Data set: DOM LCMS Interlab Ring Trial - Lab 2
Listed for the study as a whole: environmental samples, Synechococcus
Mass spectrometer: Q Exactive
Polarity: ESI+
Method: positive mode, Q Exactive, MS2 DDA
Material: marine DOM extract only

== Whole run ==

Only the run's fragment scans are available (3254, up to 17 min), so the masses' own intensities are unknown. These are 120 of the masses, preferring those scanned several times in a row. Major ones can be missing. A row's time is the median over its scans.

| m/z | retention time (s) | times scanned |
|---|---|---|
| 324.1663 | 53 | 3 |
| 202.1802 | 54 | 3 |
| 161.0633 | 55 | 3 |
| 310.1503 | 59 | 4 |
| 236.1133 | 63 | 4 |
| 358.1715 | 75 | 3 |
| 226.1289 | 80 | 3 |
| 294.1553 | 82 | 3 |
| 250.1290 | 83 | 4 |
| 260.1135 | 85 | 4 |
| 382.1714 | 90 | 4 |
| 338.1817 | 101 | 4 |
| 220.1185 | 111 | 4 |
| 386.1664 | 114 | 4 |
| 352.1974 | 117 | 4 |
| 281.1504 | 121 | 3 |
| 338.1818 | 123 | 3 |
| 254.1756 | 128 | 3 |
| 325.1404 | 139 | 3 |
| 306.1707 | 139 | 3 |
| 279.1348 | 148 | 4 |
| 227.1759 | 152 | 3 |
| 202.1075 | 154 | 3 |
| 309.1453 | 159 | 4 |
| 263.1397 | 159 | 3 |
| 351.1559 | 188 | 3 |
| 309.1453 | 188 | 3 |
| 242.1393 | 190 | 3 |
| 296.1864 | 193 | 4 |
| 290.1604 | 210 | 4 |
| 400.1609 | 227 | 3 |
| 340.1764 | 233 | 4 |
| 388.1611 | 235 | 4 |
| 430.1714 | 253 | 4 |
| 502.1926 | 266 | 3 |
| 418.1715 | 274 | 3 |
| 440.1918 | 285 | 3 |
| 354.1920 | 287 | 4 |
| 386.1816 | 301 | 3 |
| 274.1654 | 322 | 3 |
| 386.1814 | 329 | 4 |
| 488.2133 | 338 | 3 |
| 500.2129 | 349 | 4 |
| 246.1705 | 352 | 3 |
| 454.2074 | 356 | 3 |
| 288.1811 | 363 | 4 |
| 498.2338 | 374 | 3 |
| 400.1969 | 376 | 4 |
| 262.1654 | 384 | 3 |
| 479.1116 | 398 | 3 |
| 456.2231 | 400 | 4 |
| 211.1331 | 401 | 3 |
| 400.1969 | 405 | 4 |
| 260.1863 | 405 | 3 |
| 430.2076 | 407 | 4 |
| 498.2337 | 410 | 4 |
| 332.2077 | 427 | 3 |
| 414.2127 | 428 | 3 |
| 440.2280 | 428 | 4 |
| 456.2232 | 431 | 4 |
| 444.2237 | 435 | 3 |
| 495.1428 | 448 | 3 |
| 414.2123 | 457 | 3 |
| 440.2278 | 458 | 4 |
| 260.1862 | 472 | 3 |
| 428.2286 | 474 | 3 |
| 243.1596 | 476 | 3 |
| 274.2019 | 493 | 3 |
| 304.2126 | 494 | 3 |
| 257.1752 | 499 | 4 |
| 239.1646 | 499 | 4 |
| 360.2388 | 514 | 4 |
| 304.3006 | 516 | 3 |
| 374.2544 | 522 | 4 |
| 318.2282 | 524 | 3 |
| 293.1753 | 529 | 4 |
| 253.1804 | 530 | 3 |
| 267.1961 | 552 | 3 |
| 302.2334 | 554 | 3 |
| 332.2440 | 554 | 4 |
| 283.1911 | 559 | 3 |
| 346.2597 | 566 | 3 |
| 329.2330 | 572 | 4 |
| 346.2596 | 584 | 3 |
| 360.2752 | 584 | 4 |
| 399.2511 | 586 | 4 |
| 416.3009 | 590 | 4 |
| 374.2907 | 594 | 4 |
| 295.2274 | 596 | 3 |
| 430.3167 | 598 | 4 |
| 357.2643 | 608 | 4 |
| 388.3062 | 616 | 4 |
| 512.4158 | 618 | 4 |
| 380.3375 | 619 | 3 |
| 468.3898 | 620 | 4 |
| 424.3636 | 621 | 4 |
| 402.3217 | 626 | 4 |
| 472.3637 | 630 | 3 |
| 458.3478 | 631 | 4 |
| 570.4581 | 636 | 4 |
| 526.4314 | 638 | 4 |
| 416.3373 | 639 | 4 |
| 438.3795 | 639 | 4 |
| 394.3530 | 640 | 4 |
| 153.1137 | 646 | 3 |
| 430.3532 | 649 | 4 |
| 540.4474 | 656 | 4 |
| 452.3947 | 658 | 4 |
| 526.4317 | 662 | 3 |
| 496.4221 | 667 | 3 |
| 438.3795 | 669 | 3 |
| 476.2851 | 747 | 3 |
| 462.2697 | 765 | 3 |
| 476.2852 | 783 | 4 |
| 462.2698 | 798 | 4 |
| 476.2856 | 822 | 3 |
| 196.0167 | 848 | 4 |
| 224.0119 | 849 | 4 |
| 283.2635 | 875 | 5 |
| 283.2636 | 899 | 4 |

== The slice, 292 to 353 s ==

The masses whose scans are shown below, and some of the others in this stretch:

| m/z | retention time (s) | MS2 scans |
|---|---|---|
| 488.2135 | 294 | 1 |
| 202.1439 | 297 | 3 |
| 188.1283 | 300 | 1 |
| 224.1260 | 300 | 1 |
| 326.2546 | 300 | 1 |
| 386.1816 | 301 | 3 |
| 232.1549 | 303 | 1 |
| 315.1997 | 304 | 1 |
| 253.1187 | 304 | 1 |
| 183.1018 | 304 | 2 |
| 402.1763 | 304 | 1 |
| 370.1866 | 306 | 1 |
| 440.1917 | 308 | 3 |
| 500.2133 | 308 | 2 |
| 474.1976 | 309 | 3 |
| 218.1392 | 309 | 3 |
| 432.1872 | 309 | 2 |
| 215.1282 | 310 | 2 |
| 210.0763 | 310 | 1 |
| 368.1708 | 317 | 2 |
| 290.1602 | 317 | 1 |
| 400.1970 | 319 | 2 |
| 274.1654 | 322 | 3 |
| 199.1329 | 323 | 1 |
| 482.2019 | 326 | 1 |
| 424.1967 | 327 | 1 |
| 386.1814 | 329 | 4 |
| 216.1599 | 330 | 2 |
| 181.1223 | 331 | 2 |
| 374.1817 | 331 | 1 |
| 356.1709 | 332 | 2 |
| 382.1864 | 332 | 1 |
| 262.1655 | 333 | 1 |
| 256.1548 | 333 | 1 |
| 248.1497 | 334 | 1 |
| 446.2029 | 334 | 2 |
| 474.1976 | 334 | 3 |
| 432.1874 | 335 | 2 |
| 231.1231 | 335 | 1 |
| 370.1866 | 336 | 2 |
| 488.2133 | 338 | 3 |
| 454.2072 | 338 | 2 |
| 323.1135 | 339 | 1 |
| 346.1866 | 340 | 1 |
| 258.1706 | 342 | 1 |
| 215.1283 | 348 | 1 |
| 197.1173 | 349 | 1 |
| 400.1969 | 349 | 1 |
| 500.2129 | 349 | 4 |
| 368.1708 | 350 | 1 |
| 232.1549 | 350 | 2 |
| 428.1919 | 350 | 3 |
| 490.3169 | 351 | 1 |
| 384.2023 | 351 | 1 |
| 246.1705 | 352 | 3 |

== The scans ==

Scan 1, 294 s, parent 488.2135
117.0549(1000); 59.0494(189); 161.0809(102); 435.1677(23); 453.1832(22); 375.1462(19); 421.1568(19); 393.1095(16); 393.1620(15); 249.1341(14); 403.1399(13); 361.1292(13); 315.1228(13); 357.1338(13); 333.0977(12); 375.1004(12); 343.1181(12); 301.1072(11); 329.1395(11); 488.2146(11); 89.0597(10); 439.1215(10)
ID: Ion formula probably C22H34NO11+. Another ion of the same compound would help confirm this.
Fragment ions: 488.2146 C22H34NO11+ (precursor); 161.0809 C7H13O4+; 117.0549 C5H9O3+; 59.0494 C3H7O+

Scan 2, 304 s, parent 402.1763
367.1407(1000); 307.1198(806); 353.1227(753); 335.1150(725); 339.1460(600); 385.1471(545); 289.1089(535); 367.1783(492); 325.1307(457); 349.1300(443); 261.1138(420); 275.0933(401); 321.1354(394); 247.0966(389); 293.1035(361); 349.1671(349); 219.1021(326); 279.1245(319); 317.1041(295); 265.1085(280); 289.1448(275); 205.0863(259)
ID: Composition C18H28NO9+; not identified further. A better scan would help confirm this.

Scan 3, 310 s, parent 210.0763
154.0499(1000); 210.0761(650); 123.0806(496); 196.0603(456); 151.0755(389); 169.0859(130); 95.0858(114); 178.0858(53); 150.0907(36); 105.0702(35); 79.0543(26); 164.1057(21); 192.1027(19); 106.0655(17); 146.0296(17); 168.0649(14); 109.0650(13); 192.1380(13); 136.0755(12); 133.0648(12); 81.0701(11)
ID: Likely formula C10H11NO4 ([M+H]+, ion C10H12NO4+).
Fragment ions: 210.0761 C10H12NO4+ (precursor); 196.0603 C9H10NO4+; 154.0499 C7H8NO3+; 151.0755 C9H11O2+; 95.0858 C7H11+

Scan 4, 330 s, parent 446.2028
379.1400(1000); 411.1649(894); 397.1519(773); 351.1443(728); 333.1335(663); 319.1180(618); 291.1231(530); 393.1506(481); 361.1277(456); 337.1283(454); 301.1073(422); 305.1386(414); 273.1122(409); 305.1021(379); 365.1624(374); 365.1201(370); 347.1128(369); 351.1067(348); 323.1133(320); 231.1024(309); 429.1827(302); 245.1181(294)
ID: Likely formula C20H28O10 ([M+NH4]+, ion C20H32NO10+).
Fragment ions: 411.1649 C20H27O9+; 379.1400 C19H23O8+; 361.1277 C19H21O7+; 351.1443 C18H23O7+; 351.1067 C17H19O8+; 347.1128 C18H19O7+; 337.1283 C17H21O7+; 333.1335 C18H21O6+; 319.1180 C17H19O6+; 305.1386 C17H21O5+; 301.1073 C17H17O5+; 245.1181 C15H17O3+; 231.1024 C14H15O3+

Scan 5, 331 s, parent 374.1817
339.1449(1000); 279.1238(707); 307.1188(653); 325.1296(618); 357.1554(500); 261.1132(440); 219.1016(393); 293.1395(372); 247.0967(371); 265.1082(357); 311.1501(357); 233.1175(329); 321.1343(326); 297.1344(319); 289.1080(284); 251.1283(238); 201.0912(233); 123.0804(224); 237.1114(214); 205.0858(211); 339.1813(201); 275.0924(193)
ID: Likely formula C17H24O8 ([M+NH4]+, ion C17H28NO8+).
Fragment ions: 357.1554 C17H25O8+; 339.1449 C17H23O7+; 325.1296 C16H21O7+; 321.1343 C17H21O6+; 311.1501 C16H23O6+; 307.1188 C16H19O6+; 297.1344 C15H21O6+; 293.1395 C16H21O5+; 289.1080 C16H17O5+; 279.1238 C15H19O5+; 275.0924 C15H15O5+; 265.1082 C14H17O5+; 261.1132 C15H17O4+; 251.1283 C14H19O4+; 247.0967 C14H15O4+; 237.1114 C13H17O4+; 233.1175 C14H17O3+; 205.0858 C12H13O3+; 201.0912 C13H13O2+

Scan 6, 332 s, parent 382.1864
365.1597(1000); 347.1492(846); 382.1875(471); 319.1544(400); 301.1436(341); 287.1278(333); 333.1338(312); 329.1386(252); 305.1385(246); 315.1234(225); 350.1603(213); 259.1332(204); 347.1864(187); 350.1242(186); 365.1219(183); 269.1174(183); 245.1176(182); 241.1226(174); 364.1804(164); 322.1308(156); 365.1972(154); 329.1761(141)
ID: Composition C19H28NO7+; not identified further.
Fragment ions: 382.1875 C19H28NO7+ (precursor); 365.1597 C19H25O7+; 350.1603 C18H24NO6+; 347.1492 C19H23O6+; 333.1338 C18H21O6+; 329.1386 C19H21O5+; 319.1544 C18H23O5+; 315.1234 C18H19O5+; 305.1385 C17H21O5+; 301.1436 C18H21O4+; 287.1278 C17H19O4+; 269.1174 C17H17O3+; 259.1332 C16H19O3+; 245.1176 C15H17O3+; 241.1226 C16H17O2+

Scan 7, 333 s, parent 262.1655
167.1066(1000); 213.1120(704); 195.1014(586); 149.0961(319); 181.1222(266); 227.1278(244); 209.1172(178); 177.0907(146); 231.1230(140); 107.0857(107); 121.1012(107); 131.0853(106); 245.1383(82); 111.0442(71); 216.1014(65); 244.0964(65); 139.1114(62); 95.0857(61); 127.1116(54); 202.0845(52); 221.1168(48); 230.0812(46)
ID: Likely formula C12H20O5 ([M+NH4]+, ion C12H24NO5+).
Fragment ions: 245.1383 C12H21O5+; 231.1230 C11H19O5+; 227.1278 C12H19O4+; 213.1120 C11H17O4+; 209.1172 C12H17O3+; 195.1014 C11H15O3+; 181.1222 C11H17O2+; 177.0907 C11H13O2+; 167.1066 C10H15O2+; 149.0961 C10H13O+; 139.1114 C9H15O+; 131.0853 C10H11+; 127.1116 C8H15O+; 121.1012 C9H13+; 111.0442 C6H7O2+; 107.0857 C8H11+; 95.0857 C7H11+

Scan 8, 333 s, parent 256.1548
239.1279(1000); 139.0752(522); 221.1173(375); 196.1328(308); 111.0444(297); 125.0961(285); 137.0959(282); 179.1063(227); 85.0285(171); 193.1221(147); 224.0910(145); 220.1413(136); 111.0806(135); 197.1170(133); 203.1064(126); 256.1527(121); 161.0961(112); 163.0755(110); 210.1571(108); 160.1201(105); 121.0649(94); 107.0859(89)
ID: Composition C13H22NO4+; not identified further.
Fragment ions: 256.1527 C13H22NO4+ (precursor); 239.1279 C13H19O4+; 221.1173 C13H17O3+; 203.1064 C13H15O2+; 197.1170 C11H17O3+; 196.1328 C11H18NO2+; 193.1221 C12H17O2+; 179.1063 C11H15O2+; 163.0755 C10H11O2+; 161.0961 C11H13O+; 139.0752 C8H11O2+; 137.0959 C9H13O+; 125.0961 C8H13O+; 121.0649 C8H9O+; 111.0806 C7H11O+; 111.0444 C6H7O2+; 107.0859 C8H11+; 85.0285 C4H5O2+

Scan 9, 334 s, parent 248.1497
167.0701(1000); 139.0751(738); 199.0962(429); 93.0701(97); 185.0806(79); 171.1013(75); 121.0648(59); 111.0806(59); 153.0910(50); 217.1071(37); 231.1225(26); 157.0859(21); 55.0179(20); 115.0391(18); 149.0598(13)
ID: Likely formula C11H18O5 ([M+NH4]+, ion C11H22NO5+). Class: Keto acids and derivatives.
Fragment ions: 199.0962 C10H15O4+; 185.0806 C9H13O4+; 171.1013 C9H15O3+; 167.0701 C9H11O3+; 153.0910 C9H13O2+; 139.0751 C8H11O2+; 121.0648 C8H9O+; 111.0806 C7H11O+; 93.0701 C7H9+

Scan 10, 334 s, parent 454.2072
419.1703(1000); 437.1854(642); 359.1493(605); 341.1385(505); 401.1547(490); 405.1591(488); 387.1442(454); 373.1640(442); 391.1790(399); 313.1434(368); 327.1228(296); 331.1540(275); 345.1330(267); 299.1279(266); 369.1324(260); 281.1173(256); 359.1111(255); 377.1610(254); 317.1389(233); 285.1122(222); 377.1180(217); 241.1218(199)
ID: Likely formula C22H28O9 ([M+NH4]+, ion C22H32NO9+).
Fragment ions: 419.1703 C22H27O8+; 387.1442 C21H23O7+; 377.1610 C20H25O7+; 373.1640 C21H25O6+; 369.1324 C21H21O6+; 359.1493 C20H23O6+; 345.1330 C19H21O6+; 341.1385 C20H21O5+; 331.1540 C19H23O5+; 327.1228 C19H19O5+; 317.1389 C18H21O5+; 313.1434 C19H21O4+; 241.1218 C16H17O2+

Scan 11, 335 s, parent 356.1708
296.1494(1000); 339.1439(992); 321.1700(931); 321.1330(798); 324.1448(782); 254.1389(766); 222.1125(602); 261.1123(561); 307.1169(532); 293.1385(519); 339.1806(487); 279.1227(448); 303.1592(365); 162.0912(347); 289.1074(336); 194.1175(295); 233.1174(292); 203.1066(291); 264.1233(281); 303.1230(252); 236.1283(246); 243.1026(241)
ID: Composition C17H26NO7+; not identified further.
Fragment ions: 339.1439 C17H23O7+; 324.1448 C16H22NO6+; 321.1330 C17H21O6+; 307.1169 C16H19O6+; 303.1230 C17H19O5+; 296.1494 C15H22NO5+; 293.1385 C16H21O5+; 289.1074 C16H17O5+; 279.1227 C15H19O5+; 264.1233 C14H18NO4+; 261.1123 C15H17O4+; 254.1389 C13H20NO4+; 243.1026 C15H15O3+; 236.1283 C13H18NO3+; 233.1174 C14H17O3+; 222.1125 C12H16NO3+; 203.1066 C13H15O2+; 194.1175 C11H16NO2+; 162.0912 C10H12NO+

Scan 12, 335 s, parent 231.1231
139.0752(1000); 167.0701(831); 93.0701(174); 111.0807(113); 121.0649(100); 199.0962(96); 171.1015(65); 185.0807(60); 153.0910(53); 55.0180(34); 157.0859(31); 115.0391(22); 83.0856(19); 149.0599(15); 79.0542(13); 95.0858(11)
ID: Comes out with scan 9, and together they fit one molecule, C11H18O5, as [M+NH4]+ there and [M+H]+ here. That would make the ion C11H19O5+.
Possible structures for C11H18O5 [M+H]+ (probability): dimethyl 4-oxononanedioate, COC(=O)CCCCC(=O)CCC(=O)OC: 18%; something else: 82%
Fragment ions: 199.0962 C10H15O4+; 185.0807 C9H13O4+; 171.1015 C9H15O3+; 167.0701 C9H11O3+; 153.0910 C9H13O2+; 139.0752 C8H11O2+; 121.0649 C8H9O+; 111.0807 C7H11O+; 93.0701 C7H9+

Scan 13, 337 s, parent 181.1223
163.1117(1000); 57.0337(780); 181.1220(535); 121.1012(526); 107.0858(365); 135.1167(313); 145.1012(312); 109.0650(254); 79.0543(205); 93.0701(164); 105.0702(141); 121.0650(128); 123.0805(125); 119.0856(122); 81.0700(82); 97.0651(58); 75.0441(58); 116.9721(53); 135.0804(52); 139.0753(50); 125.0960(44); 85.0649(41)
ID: Composition C11H17O2+; not identified further. May be an in-source fragment.
Fragment ions: 181.1220 C11H17O2+ (precursor); 163.1117 C11H15O+; 145.1012 C11H13+; 139.0753 C8H11O2+; 135.1167 C10H15+; 135.0804 C9H11O+; 125.0960 C8H13O+; 121.1012 C9H13+; 121.0650 C8H9O+; 119.0856 C9H11+; 109.0650 C7H9O+; 107.0858 C8H11+; 105.0702 C8H9+; 97.0651 C6H9O+; 93.0701 C7H9+; 85.0649 C5H9O+; 81.0700 C6H9+; 79.0543 C6H7+; 75.0441 C3H7O2+; 57.0337 C3H5O+

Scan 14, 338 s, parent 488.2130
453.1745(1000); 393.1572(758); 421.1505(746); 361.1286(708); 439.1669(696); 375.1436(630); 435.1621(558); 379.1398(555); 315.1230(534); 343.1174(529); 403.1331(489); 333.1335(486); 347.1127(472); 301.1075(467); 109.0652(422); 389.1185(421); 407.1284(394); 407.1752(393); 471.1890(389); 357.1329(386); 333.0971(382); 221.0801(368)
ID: Composition C22H34NO11+; not identified further. Another ion of the same compound would help confirm this.
Fragment ions: 453.1745 C22H29O10+; 421.1505 C21H25O9+; 379.1398 C19H23O8+; 375.1436 C20H23O7+; 361.1286 C19H21O7+; 357.1329 C20H21O6+; 343.1174 C19H19O6+; 221.0801 C12H13O4+; 109.0652 C7H9O+

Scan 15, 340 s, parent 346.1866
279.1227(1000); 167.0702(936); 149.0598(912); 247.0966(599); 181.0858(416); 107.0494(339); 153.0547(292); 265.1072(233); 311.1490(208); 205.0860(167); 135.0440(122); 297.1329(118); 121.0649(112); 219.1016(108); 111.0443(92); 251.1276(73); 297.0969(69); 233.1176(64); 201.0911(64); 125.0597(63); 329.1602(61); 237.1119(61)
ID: Likely formula C16H24O7 ([M+NH4]+, ion C16H28NO7+).
Fragment ions: 329.1602 C16H25O7+; 311.1490 C16H23O6+; 297.1329 C15H21O6+; 279.1227 C15H19O5+; 265.1072 C14H17O5+; 251.1276 C14H19O4+; 247.0966 C14H15O4+; 237.1119 C13H17O4+; 233.1176 C14H17O3+; 219.1016 C13H15O3+; 201.0911 C13H13O2+; 181.0858 C10H13O3+; 167.0702 C9H11O3+; 153.0547 C8H9O3+; 149.0598 C9H9O2+; 135.0440 C8H7O2+; 125.0597 C7H9O2+; 121.0649 C8H9O+; 111.0443 C6H7O2+; 107.0494 C7H7O+

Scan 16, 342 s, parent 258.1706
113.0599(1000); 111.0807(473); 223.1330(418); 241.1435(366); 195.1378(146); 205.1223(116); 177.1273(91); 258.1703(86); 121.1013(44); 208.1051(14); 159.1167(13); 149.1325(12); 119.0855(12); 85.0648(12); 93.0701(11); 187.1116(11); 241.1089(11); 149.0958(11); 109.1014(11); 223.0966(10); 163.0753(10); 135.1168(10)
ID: Composition C13H24NO4+; not identified further.
Fragment ions: 258.1703 C13H24NO4+ (precursor); 241.1435 C13H21O4+; 223.1330 C13H19O3+; 205.1223 C13H17O2+; 195.1378 C12H19O2+; 177.1273 C12H17O+; 121.1013 C9H13+; 113.0599 C6H9O2+; 111.0807 C7H11O+

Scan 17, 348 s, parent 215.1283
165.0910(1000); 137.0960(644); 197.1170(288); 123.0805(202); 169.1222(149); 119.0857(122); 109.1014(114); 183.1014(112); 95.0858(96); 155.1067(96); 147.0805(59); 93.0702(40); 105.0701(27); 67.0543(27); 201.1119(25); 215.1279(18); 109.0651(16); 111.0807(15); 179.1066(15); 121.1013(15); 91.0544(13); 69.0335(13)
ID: Composition C11H19O4+; not identified further.
Fragment ions: 215.1279 C11H19O4+ (precursor); 197.1170 C11H17O3+; 183.1014 C10H15O3+; 169.1222 C10H17O2+; 165.0910 C10H13O2+; 155.1067 C9H15O2+; 147.0805 C10H11O+; 137.0960 C9H13O+; 119.0857 C9H11+; 109.1014 C8H13+; 95.0858 C7H11+

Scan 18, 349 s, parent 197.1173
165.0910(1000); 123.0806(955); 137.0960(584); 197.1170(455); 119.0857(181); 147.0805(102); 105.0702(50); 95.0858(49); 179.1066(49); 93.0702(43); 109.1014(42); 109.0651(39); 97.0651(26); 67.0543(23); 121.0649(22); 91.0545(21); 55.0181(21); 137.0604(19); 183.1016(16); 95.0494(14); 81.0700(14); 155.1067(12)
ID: Composition C11H17O3+; not identified further.
Fragment ions: 197.1170 C11H17O3+ (precursor); 179.1066 C11H15O2+; 165.0910 C10H13O2+; 147.0805 C10H11O+; 137.0960 C9H13O+; 119.0857 C9H11+; 109.1014 C8H13+; 105.0702 C8H9+; 95.0858 C7H11+; 93.0702 C7H9+

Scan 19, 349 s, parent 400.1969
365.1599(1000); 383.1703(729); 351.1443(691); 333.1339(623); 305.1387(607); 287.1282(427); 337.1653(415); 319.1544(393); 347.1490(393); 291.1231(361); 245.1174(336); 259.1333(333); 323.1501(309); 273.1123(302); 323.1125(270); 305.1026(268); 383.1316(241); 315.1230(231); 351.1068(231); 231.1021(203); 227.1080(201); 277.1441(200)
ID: Likely formula C19H26O8 ([M+NH4]+, ion C19H30NO8+).
Fragment ions: 383.1703 C19H27O8+; 365.1599 C19H25O7+; 351.1443 C18H23O7+; 347.1490 C19H23O6+; 337.1653 C18H25O6+; 333.1339 C18H21O6+; 323.1501 C17H23O6+; 323.1125 C16H19O7+; 319.1544 C18H23O5+; 315.1230 C18H19O5+; 305.1387 C17H21O5+; 305.1026 C16H17O6+; 291.1231 C16H19O5+; 287.1282 C17H19O4+; 277.1441 C16H21O4+; 273.1123 C16H17O4+; 259.1333 C16H19O3+

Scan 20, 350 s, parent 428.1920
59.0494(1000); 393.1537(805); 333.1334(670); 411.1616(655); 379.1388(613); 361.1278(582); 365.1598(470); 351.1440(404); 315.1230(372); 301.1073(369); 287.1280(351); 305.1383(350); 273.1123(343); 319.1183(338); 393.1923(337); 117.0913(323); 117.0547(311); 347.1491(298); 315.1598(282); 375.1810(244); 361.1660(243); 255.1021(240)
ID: Likely formula C20H26O9 ([M+NH4]+, ion C20H30NO9+).
Fragment ions: 393.1537 C20H25O8+; 379.1388 C19H23O8+; 365.1598 C19H25O7+; 361.1278 C19H21O7+; 351.1440 C18H23O7+; 347.1491 C19H23O6+; 333.1334 C18H21O6+; 319.1183 C17H19O6+; 315.1598 C19H23O4+; 315.1230 C18H19O5+; 305.1383 C17H21O5+; 301.1073 C17H17O5+; 287.1280 C17H19O4+; 117.0913 C6H13O2+; 117.0547 C5H9O3+; 59.0494 C3H7O+

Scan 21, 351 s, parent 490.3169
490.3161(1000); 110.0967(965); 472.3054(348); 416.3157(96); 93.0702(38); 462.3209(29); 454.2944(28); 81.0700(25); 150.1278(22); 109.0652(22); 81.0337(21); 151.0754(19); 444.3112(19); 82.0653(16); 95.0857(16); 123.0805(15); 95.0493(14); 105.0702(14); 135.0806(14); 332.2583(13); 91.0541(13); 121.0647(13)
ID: Composition C28H44NO6+; not identified further.
Fragment ions: 490.3161 C28H44NO6+ (precursor); 472.3054 C28H42NO5+; 416.3157 C26H42NO3+; 110.0967 C7H12N+

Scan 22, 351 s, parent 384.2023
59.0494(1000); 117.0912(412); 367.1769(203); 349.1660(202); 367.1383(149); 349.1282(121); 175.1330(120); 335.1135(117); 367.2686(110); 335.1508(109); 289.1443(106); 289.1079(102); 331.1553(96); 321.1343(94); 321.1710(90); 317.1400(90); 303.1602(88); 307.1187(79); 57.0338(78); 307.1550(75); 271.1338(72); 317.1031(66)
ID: Likely formula C19H26O7 ([M+NH4]+, ion C19H30NO7+).
Fragment ions: 367.1769 C19H27O7+; 349.1660 C19H25O6+; 335.1508 C18H23O6+; 331.1553 C19H23O5+; 321.1710 C18H25O5+; 321.1343 C17H21O6+; 317.1400 C18H21O5+; 307.1550 C17H23O5+; 307.1187 C16H19O6+; 303.1602 C18H23O4+; 289.1443 C17H21O4+; 289.1079 C16H17O5+; 271.1338 C17H19O3+; 175.1330 C9H19O3+; 117.0912 C6H13O2+; 59.0494 C3H7O+; 57.0338 C3H5O+

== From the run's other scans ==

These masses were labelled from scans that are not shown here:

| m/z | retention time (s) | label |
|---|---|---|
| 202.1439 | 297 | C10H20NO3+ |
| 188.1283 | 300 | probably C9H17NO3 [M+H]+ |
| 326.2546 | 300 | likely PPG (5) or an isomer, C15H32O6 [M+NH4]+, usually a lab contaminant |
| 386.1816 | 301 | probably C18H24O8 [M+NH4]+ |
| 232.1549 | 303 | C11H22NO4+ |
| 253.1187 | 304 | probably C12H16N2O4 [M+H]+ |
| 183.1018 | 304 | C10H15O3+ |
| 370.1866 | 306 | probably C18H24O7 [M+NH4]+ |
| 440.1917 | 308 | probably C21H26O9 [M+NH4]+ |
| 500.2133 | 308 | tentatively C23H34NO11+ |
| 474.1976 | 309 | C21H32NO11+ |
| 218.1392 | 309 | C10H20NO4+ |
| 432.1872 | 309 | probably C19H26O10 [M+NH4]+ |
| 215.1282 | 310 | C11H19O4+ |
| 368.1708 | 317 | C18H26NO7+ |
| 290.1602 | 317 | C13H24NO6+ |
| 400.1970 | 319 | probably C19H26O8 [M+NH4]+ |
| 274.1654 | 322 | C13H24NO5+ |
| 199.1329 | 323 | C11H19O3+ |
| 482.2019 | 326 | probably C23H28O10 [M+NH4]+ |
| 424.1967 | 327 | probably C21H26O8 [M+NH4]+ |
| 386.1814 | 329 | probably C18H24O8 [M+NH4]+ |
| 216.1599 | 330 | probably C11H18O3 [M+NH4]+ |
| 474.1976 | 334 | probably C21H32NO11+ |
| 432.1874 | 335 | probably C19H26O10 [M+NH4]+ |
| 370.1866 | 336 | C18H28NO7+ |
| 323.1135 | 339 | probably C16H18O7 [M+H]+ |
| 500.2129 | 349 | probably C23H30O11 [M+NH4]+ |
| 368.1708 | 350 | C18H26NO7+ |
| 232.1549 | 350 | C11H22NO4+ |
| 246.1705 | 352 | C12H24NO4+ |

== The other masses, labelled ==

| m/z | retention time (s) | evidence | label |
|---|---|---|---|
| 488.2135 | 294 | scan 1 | tentatively C22H34NO11+ |
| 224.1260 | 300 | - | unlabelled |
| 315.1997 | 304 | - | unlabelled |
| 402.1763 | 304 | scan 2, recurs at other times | probably C18H28NO9+ (perhaps background, or a peak's tail) |
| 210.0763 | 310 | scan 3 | probably C10H11NO4 [M+H]+ |
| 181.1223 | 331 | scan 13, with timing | probably [M+H-H2O]+ of the molecule that gives 216.1599 (C11H18O3) |
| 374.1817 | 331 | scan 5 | probably C17H24O8 [M+NH4]+ |
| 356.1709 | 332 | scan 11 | C17H26NO7+ |
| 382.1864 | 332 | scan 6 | C19H28NO7+ |
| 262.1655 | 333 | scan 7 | probably C12H20O5 [M+NH4]+ |
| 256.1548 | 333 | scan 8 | C13H22NO4+ |
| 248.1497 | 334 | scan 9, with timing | probably [M+NH4]+ of the molecule that gives 231.1231 (C11H18O5) |
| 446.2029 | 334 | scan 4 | probably C20H28O10 [M+NH4]+ |
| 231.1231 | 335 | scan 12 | probably C11H18O5 [M+H]+ |
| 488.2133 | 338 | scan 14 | probably C22H34NO11+ |
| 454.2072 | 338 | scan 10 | probably C22H28O9 [M+NH4]+ |
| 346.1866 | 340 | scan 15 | probably C16H24O7 [M+NH4]+ |
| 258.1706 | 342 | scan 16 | C13H24NO4+ |
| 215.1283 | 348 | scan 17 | C11H19O4+ |
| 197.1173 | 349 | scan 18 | C11H17O3+ |
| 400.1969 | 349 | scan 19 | probably C19H26O8 [M+NH4]+ |
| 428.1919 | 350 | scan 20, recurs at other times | probably C20H26O9 [M+NH4]+ (perhaps background, or a peak's tail) |
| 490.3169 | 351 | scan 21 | C28H44NO6+ |
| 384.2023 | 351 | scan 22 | probably C19H26O7 [M+NH4]+ |

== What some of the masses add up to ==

- At 330 s, 2 masses probably come from one molecule, C11H18O3: 216.1599 [M+NH4]+ and 181.1223 [M+H-H2O]+.
- At 335 s, 2 masses probably come from one molecule, C11H18O5: 231.1231 [M+H]+ and 248.1497 [M+NH4]+.